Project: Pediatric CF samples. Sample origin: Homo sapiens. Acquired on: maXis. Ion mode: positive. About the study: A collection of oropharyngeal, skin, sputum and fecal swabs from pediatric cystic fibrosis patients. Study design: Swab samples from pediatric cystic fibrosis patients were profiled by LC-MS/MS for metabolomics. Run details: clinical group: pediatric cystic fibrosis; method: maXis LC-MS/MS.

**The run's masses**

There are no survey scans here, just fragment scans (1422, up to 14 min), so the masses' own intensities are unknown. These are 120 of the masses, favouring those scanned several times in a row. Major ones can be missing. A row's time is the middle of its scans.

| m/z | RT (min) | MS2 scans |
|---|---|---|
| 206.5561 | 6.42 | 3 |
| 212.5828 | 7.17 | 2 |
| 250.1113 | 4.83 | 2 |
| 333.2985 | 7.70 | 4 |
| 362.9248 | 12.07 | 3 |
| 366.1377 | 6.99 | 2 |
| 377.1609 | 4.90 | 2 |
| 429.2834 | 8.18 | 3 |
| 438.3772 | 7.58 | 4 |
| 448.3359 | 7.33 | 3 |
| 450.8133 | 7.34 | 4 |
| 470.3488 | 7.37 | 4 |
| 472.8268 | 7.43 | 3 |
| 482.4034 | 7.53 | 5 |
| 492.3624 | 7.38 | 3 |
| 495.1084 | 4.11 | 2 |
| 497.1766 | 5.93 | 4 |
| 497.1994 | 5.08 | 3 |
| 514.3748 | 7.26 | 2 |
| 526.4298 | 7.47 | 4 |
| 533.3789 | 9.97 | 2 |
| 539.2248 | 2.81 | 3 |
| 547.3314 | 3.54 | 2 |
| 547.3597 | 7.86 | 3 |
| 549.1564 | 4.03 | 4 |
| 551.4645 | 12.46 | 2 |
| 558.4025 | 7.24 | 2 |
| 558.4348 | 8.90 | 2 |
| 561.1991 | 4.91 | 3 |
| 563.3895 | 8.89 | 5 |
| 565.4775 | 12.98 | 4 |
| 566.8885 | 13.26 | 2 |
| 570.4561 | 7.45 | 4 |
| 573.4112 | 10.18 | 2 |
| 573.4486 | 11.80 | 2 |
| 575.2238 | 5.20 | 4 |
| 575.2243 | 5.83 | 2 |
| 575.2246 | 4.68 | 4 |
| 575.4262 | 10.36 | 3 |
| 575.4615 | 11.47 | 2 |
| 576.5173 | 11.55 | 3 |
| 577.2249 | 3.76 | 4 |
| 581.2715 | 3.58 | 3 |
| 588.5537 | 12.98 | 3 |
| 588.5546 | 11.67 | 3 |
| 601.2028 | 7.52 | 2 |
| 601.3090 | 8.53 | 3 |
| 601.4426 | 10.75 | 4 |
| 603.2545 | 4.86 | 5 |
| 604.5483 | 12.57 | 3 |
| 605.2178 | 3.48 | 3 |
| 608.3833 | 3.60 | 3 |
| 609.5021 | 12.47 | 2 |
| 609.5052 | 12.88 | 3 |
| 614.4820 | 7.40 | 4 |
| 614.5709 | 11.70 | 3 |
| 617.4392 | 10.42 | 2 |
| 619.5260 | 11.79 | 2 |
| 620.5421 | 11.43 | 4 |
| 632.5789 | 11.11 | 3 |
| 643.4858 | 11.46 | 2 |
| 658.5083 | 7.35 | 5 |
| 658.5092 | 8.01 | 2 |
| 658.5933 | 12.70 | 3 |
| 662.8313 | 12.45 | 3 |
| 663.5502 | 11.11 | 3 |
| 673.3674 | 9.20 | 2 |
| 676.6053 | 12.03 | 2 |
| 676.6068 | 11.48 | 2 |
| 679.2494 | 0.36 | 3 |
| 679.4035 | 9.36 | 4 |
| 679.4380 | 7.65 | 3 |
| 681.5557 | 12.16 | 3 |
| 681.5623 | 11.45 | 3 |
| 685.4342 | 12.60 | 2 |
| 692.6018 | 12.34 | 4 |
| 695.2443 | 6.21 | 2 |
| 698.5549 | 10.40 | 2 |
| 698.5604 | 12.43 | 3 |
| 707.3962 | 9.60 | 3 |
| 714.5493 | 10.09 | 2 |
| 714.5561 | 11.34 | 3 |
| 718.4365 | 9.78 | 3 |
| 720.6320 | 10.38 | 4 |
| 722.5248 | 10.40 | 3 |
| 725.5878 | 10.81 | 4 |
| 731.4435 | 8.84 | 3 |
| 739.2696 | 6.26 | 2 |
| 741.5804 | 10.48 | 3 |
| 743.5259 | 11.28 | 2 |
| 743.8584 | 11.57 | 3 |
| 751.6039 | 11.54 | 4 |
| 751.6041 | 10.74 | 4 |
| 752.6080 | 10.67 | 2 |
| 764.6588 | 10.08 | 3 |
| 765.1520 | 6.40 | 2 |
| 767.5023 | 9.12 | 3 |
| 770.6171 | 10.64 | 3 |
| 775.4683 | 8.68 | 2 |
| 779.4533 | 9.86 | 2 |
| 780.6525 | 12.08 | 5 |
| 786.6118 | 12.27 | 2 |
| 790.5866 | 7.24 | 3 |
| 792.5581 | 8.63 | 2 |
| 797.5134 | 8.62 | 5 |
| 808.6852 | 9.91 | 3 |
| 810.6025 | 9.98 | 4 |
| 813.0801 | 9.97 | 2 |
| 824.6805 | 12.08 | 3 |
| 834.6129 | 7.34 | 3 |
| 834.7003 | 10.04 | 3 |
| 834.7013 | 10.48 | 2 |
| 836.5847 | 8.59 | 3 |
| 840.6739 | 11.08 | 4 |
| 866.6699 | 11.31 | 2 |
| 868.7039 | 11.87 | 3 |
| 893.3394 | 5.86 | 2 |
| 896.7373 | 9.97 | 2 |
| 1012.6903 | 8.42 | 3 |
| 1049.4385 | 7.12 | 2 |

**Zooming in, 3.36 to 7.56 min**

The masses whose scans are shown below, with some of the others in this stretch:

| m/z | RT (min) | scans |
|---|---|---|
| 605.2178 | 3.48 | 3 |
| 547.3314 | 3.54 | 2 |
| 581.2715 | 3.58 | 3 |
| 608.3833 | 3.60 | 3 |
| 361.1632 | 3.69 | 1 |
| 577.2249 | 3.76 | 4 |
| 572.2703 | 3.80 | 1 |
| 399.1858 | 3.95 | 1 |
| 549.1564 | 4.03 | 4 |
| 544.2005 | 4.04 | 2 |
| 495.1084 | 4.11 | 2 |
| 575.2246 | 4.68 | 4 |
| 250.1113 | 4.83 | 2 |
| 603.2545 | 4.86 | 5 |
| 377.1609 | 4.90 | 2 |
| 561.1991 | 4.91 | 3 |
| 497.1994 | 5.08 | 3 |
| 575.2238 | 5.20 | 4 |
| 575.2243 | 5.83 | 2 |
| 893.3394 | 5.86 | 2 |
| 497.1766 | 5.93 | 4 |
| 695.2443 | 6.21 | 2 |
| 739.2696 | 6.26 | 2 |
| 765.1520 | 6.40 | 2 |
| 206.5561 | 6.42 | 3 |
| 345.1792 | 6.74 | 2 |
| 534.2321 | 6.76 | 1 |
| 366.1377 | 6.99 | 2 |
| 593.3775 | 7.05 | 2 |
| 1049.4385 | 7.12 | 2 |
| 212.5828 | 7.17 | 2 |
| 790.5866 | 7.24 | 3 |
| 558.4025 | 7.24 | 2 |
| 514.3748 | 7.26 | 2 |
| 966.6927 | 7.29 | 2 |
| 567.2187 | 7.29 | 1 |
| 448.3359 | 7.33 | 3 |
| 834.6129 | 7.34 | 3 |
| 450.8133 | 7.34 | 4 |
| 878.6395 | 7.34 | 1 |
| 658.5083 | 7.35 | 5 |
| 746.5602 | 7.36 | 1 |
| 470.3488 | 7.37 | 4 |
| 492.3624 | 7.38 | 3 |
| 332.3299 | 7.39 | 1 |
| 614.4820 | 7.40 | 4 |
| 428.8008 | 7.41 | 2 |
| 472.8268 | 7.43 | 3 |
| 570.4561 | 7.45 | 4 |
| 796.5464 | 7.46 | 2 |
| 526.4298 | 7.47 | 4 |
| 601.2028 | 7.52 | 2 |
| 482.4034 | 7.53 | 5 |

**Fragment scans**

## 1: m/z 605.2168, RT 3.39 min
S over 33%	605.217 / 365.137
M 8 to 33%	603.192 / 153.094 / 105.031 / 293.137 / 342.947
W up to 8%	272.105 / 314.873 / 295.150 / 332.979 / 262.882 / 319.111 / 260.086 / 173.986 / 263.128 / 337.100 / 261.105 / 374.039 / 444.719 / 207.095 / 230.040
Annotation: Best ion formula, uncertain: C28H38NaO13+. A better scan would help confirm this.

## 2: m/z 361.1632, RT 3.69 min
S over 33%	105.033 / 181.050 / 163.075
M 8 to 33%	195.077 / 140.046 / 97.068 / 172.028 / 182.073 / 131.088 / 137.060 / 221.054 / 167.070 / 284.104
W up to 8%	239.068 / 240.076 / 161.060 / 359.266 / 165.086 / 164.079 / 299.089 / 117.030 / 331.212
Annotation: Composition C20H25O6+; not identified further. Estimated probability 0.97.
Annotated peaks:
- 299.089 C17H15O5+
- 181.050 C9H9O4+
- 167.070 C9H11O3+
- 163.075 C10H11O2+
- 161.060 C10H9O2+
- 140.046 C7H8O3+•
- 137.060 C8H9O2+
- 105.033 C7H5O+

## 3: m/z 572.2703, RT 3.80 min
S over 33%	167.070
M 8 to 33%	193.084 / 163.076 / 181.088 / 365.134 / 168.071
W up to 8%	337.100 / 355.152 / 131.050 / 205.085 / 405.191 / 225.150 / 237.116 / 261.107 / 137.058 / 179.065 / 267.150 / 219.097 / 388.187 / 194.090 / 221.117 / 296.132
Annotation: C27H42NO12+; most likely C27H38O12 as [M+NH4]+. No structure assigned. Estimated probability 0.92.
Annotated peaks:
- 405.191 C22H29O7+
- 205.085 C12H13O3+
- 181.088 C13H11N+•
- 167.070 C9H11O3+
Chance of each structure for C27H38O12 [M+NH4]+:
- Ssioriside, COc1cc(CC(CO)C(COC2OCC(O)C(O)C2O)Cc2cc(OC)c(O)c(OC)c2)cc(OC)c1O 44%
- something else 56%

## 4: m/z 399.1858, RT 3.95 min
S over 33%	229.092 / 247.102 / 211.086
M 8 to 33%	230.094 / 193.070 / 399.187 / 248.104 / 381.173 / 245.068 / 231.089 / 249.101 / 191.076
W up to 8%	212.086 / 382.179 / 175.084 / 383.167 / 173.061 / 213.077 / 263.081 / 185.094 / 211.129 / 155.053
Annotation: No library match. Candidate ion formulas, none certain: C17H27N4O7+ 0.22.

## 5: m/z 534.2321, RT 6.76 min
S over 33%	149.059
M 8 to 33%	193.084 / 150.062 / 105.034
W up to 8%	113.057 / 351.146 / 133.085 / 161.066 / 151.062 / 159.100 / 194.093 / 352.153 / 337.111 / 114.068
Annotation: C27H36NO10+; most likely C27H32O10 as [M+NH4]+. No structure assigned. Estimated probability 0.95. Class: Benzene and substituted derivatives.
Annotated peaks:
- 193.084 C11H13O3+
- 149.059 C9H9O2+
- 105.034 C7H5O+
Chance of each structure for C27H32O10 [M+NH4]+:
- O=C(CCCC(=O)OCCOCCOC(=O)c1ccccc1)OCCOCCOC(=O)c1ccccc1 (in silico) 20%
- something else 80%

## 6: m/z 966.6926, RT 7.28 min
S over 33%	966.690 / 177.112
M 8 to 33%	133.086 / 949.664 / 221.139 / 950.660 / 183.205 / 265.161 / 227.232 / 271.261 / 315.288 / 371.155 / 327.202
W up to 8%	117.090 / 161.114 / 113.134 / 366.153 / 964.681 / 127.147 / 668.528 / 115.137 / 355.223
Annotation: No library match. No formula scored well. Precursor loses NH3 to 949.664. By mass alone: 133.086 C6H13O3+, 127.147 C9H19+. Often a marker: 133.086 (polyethylene glycol unit); isomers are possible.

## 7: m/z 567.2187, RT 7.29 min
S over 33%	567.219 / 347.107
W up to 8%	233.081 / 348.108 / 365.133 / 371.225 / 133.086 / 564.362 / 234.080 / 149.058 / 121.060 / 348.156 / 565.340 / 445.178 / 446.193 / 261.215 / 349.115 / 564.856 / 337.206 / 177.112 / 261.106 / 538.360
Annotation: Best ion formula, uncertain: C29H36NaO10+. A better scan would help confirm this. Estimated probability 0.82.
Annotated peaks:
- 567.219 C29H36NaO10+ precursor
- 347.107 C16H20NaO7+
- 233.081 C13H13O4+
- 149.058 C9H9O2+
- 133.086 C6H13O3+

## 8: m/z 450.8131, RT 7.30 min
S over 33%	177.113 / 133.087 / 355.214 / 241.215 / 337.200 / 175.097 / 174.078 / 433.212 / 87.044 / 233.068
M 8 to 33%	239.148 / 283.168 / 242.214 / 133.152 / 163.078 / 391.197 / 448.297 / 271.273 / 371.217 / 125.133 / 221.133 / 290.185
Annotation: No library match. No formula scored well. By mass alone: 125.133 C9H17+, 87.044 C4H7O2+.

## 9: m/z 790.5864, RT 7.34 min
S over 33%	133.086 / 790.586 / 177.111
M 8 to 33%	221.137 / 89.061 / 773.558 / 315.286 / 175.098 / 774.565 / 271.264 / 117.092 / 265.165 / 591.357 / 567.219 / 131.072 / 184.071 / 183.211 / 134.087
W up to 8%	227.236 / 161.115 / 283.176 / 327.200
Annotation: Best ion formula, uncertain: C39H84NO14+. Estimated probability 0.67.
Annotated peaks:
- 790.586 C39H84NO14+ precursor
- 773.558 C39H81O14+ (loss of NH3)
- 591.357 C26H55O14+
- 327.200 C14H31O8+
- 283.176 C12H27O7+
- 265.165 C15H23NO3+•
- 227.236 C15H31O+
- 221.137 C10H21O5+
- 177.111 C8H17O4+
- 133.086 C6H13O3+
Chance of each structure for C39H80O14 [M+NH4]+:
- CCCCCCCCCCCCCOCCOCCOCCOCCOCCOCCOCCOCCOCCOCCOCCOCCOCCO 22%
- CC(C)CCCCCCCCCCOCCOCCOCCOCCOCCOCCOCCOCCOCCOCCOCCOCCOCCO 4%
- something else 74%

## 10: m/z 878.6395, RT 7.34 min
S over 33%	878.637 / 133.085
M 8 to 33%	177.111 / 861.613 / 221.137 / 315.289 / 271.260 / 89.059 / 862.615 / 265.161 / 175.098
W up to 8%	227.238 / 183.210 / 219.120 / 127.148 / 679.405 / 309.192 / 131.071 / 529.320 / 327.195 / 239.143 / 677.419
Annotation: C43H92NO16+; most likely C43H88O16 as [M+NH4]+. No structure assigned. Estimated probability 0.71.
Annotated peaks:
- 878.637 C43H92NO16+ precursor
- 861.613 C43H89O16+ (loss of NH3)
- 327.195 C21H27O3+
- 315.289 C19H39O3+
- 239.143 C17H19O+
- 221.137 C10H21O5+
- 183.210 C13H27+
- 177.111 C8H17O4+
- 175.098 C11H13NO+•
- 133.085 C6H13O3+
- 127.148 C9H19+
- 89.059 C4H9O2+
Chance of each structure for C43H88O16 [M+NH4]+:
- CCCCCCCCCCCCCOCCOCCOCCOCCOCCOCCOCCOCCOCCOCCOCCOCCOCCOCCOCCO 42%
- CC(C)CCCCCCCCCCOCCOCCOCCOCCOCCOCCOCCOCCOCCOCCOCCOCCOCCOCCOCCO 7%
- something else 51%

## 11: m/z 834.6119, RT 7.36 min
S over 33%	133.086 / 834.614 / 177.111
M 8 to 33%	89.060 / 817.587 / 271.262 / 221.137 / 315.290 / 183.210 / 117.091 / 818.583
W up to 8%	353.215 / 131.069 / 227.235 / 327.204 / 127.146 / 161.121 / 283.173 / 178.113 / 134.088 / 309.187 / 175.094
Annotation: Best ion formula, uncertain: C41H88NO15+. Estimated probability 0.68.
Annotated peaks:
- 834.614 C41H88NO15+ precursor
- 818.583 C40H84NO15+ (loss of CH4)
- 817.587 C41H85O15+ (loss of NH3)
- 353.215 C16H33O8+
- 315.290 C19H39O3+
- 283.173 C12H27O7+
- 271.262 C17H35O2+
- 227.235 C15H31O+
- 183.210 C13H27+
- 177.111 C8H17O4+
- 133.086 C6H13O3+
- 117.091 C6H13O2+
- 89.060 C4H9O2+
Chance of each structure for C41H84O15 [M+NH4]+:
- CCCCCCCCCCCCCOCCOCCOCCOCCOCCOCCOCCOCCOCCOCCOCCOCCOCCOCCO 32%
- CC(C)CCCCCCCCCCOCCOCCOCCOCCOCCOCCOCCOCCOCCOCCOCCOCCOCCOCCO 5%
- something else 63%

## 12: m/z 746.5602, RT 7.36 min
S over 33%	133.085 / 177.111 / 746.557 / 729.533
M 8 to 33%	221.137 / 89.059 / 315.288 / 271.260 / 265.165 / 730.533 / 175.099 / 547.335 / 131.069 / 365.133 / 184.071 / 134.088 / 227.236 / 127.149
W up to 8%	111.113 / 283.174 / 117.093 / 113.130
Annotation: Best ion formula, uncertain: C37H80NO13+. Estimated probability 0.53.
Annotated peaks:
- 746.557 C37H80NO13+ precursor
- 729.533 C37H77O13+ (loss of NH3)
- 315.288 C19H39O3+
- 283.174 C12H27O7+
- 265.165 C12H25O6+
- 227.236 C15H31O+
- 221.137 C10H21O5+
- 177.111 C8H17O4+
- 175.099 C11H13NO+•
- 133.085 C6H13O3+
- 89.059 C4H9O2+
Chance of each structure for C37H76O13 [M+NH4]+:
- CCCCCCCCCCCCCOCCOCCOCCOCCOCCOCCOCCOCCOCCOCCOCCOCCO 28%
- CC(C)CCCCCCCCCCOCCOCCOCCOCCOCCOCCOCCOCCOCCOCCOCCOCCO 4%
- CCCCCCC(CCCCC)COCCOCCOCCOCCOCCOCCOCCOCCOCCOCCOCCOCCO 3%
- something else 65%

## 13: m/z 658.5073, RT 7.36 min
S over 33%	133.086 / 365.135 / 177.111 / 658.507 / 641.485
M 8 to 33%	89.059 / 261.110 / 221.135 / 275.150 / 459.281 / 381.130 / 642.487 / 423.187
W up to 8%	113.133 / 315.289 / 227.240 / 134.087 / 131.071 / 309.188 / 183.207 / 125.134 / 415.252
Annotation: C33H72NO11+; most likely C33H68O11 as [M+NH4]+. No structure assigned. Estimated probability 0.90. Class: Organooxygen compounds. A better scan would help confirm this.
Annotated peaks:
- 658.507 C33H72NO11+ precursor
- 415.252 C18H39O10+
- 315.289 C19H39O3+
- 275.150 C16H21NO3+•
- 261.110 C15H17O4+
- 177.111 C8H17O4+
- 133.086 C6H13O3+
- 113.133 C8H17+
- 89.059 C4H9O2+

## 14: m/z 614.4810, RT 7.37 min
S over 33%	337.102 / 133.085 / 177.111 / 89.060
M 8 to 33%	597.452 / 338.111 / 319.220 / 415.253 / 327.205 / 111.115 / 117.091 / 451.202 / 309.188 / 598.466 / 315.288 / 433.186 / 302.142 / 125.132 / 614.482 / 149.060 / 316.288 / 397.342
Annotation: Composition C31H68NO10+; not identified further. A better scan would help confirm this.

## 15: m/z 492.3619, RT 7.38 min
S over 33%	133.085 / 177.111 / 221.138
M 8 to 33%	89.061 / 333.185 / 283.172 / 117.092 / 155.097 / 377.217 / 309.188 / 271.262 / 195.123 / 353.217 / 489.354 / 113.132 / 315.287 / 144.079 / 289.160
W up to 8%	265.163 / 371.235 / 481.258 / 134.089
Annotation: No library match. No formula scored well. By mass alone: 113.132 C8H17+.

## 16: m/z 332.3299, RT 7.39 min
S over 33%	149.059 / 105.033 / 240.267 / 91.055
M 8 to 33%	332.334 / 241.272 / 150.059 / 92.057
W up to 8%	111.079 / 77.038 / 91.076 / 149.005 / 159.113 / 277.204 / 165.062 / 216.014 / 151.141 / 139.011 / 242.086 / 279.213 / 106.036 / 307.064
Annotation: Best ion formula, uncertain: C23H42N+. A better scan would help confirm this. Much of the strong signal is not assigned to this ion.

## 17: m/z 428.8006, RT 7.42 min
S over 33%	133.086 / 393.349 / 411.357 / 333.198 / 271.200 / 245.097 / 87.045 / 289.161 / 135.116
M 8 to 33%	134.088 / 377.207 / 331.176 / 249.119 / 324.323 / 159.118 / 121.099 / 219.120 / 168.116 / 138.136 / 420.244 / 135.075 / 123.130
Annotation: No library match. No formula scored well. By mass alone: 135.116 C10H15+, 133.086 C6H13O3+, 87.045 C4H7O2+. Often a marker: 133.086 (polyethylene glycol unit); isomers are possible.

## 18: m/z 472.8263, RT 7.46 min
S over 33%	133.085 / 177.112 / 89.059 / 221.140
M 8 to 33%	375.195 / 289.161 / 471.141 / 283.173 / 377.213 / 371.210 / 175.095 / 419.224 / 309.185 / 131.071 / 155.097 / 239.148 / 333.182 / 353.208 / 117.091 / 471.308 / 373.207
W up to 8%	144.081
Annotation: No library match. No formula scored well. By mass alone: 144.081 C10H10N+, 117.091 C6H13O2+, 89.059 C4H9O2+. Often a marker: 89.059 (polyethylene glycol unit); isomers are possible.

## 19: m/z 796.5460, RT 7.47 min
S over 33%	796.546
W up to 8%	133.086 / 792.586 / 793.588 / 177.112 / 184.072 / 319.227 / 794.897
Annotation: Best ion formula, uncertain: C44H79NO9P+. Estimated probability 0.63.
Annotated peaks:
- 796.546 C44H79NO9P+ precursor
- 319.227 C20H31O3+
- 184.072 C5H15NO4P+

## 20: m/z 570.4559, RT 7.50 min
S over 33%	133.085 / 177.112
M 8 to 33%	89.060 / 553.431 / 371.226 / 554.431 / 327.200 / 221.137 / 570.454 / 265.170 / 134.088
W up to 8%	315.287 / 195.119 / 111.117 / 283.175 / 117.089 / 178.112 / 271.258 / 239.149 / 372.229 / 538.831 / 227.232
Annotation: C29H64NO9+; most likely C29H60O9 as [M+NH4]+. No structure assigned. Estimated probability 0.92. Class: Organooxygen compounds.
Annotated peaks:
- 570.454 C29H64NO9+ precursor
- 553.431 C29H61O9+ (loss of NH3)
- 371.226 C16H35O9+
- 327.200 C14H31O8+
- 283.175 C12H27O7+
- 239.149 C10H23O6+
- 221.137 C10H21O5+
- 177.112 C8H17O4+
- 133.085 C6H13O3+
- 111.117 C8H15+
- 89.060 C4H9O2+
Chance of each structure for C29H60O9 [M+NH4]+:
- CCCCCCCCCCCCCOCCOCCOCCOCCOCCOCCOCCOCCO 33%
- CC(C)CCCCCCCCCCOCCOCCOCCOCCOCCOCCOCCOCCO 7%
- something else 60%

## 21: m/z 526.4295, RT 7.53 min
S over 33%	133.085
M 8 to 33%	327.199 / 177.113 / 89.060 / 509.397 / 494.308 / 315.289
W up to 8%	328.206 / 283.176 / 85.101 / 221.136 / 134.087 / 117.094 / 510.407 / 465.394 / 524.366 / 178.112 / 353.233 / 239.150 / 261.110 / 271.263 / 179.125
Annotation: Best ion formula, uncertain: C27H60NO8+. A better scan would help confirm this. Estimated probability 0.79.
Annotated peaks:
- 327.199 C14H31O8+
- 283.176 C12H27O7+
- 85.101 C6H13+

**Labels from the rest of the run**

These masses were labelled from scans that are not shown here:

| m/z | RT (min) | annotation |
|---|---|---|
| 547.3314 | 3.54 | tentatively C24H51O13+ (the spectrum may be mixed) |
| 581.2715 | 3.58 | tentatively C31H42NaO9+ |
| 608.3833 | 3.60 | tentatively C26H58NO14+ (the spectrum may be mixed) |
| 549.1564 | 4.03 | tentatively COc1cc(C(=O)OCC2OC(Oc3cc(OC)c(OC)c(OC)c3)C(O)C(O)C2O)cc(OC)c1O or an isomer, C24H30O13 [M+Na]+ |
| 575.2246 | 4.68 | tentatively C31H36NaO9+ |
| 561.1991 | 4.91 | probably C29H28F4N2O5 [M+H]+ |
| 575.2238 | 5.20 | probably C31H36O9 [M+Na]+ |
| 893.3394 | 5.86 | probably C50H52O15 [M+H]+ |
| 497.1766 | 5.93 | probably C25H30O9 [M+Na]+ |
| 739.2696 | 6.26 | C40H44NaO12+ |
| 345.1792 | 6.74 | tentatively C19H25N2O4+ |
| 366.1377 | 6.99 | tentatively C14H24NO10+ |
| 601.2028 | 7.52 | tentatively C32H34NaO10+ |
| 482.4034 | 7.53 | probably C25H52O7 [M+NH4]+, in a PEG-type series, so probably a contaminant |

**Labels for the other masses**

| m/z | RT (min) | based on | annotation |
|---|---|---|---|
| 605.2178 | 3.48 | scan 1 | tentatively C28H38NaO13+ |
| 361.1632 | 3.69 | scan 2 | C20H25O6+ |
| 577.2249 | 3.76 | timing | probably [M+Na]+ of the molecule that gives 572.2703 (C27H38O12) |
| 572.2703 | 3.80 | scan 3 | probably C27H38O12 [M+NH4]+ |
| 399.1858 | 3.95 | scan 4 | unassigned |
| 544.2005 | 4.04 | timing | probably [M+NH4]+ of the molecule that gives 549.1564 (C24H30O13) |
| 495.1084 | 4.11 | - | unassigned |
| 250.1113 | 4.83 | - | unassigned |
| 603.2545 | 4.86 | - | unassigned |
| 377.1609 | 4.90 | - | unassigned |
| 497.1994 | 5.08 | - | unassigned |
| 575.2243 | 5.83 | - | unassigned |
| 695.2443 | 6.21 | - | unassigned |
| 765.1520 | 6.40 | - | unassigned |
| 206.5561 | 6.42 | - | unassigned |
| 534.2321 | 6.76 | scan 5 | probably C27H32O10 [M+NH4]+ |
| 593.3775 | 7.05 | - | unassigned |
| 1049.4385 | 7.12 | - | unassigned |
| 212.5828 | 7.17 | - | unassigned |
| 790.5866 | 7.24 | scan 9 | tentatively C39H84NO14+ |
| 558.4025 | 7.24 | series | probably an ethoxylated polymer, in a series 44.026 Da apart in neutral mass |
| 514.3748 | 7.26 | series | probably an ethoxylated polymer, in a series 44.026 Da apart in neutral mass |
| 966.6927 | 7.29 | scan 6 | unassigned |
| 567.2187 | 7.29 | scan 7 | tentatively C29H36NaO10+ |
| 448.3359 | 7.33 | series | probably an ethoxylated polymer, in a series 44.026 Da apart in neutral mass |
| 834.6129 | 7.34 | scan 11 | tentatively C41H88NO15+ |
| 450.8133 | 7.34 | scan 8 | unassigned |
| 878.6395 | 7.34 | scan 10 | probably C43H88O16 [M+NH4]+ |
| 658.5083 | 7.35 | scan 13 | probably C33H68O11 [M+NH4]+, in a PEG-type series, so probably a contaminant |
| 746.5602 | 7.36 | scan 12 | tentatively C37H80NO13+ |
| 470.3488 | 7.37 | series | probably an ethoxylated polymer, in a series 44.026 Da apart in neutral mass |
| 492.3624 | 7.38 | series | probably an ethoxylated polymer, in a series 44.026 Da apart in neutral mass |
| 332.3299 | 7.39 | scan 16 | tentatively C23H42N+ (the spectrum may be mixed) |
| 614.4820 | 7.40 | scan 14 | probably C31H68NO10+, in a PEG-type series, so probably a contaminant |
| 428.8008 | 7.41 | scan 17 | unassigned |
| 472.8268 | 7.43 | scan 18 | unassigned |
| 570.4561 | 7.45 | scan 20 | probably C29H60O9 [M+NH4]+, in a PEG-type series, so probably a contaminant |
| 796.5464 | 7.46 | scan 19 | tentatively C44H79NO9P+ |
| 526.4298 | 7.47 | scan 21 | tentatively C27H60NO8+, in a PEG-type series, so probably a contaminant |

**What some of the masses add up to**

- At 3.80 min, 2 masses probably come from one molecule, C27H38O12: 572.2703 [M+NH4]+ and 577.2249 [M+Na]+.
- At 4.03 min, 2 masses probably come from one molecule, tentatively COc1cc(C(=O)OCC2OC(Oc3cc(OC)c(OC)c(OC)c3)C(O)C(O)C2O)cc(OC)c1O or an isomer (C24H30O13): 549.1564 [M+Na]+ and 544.2005 [M+NH4]+.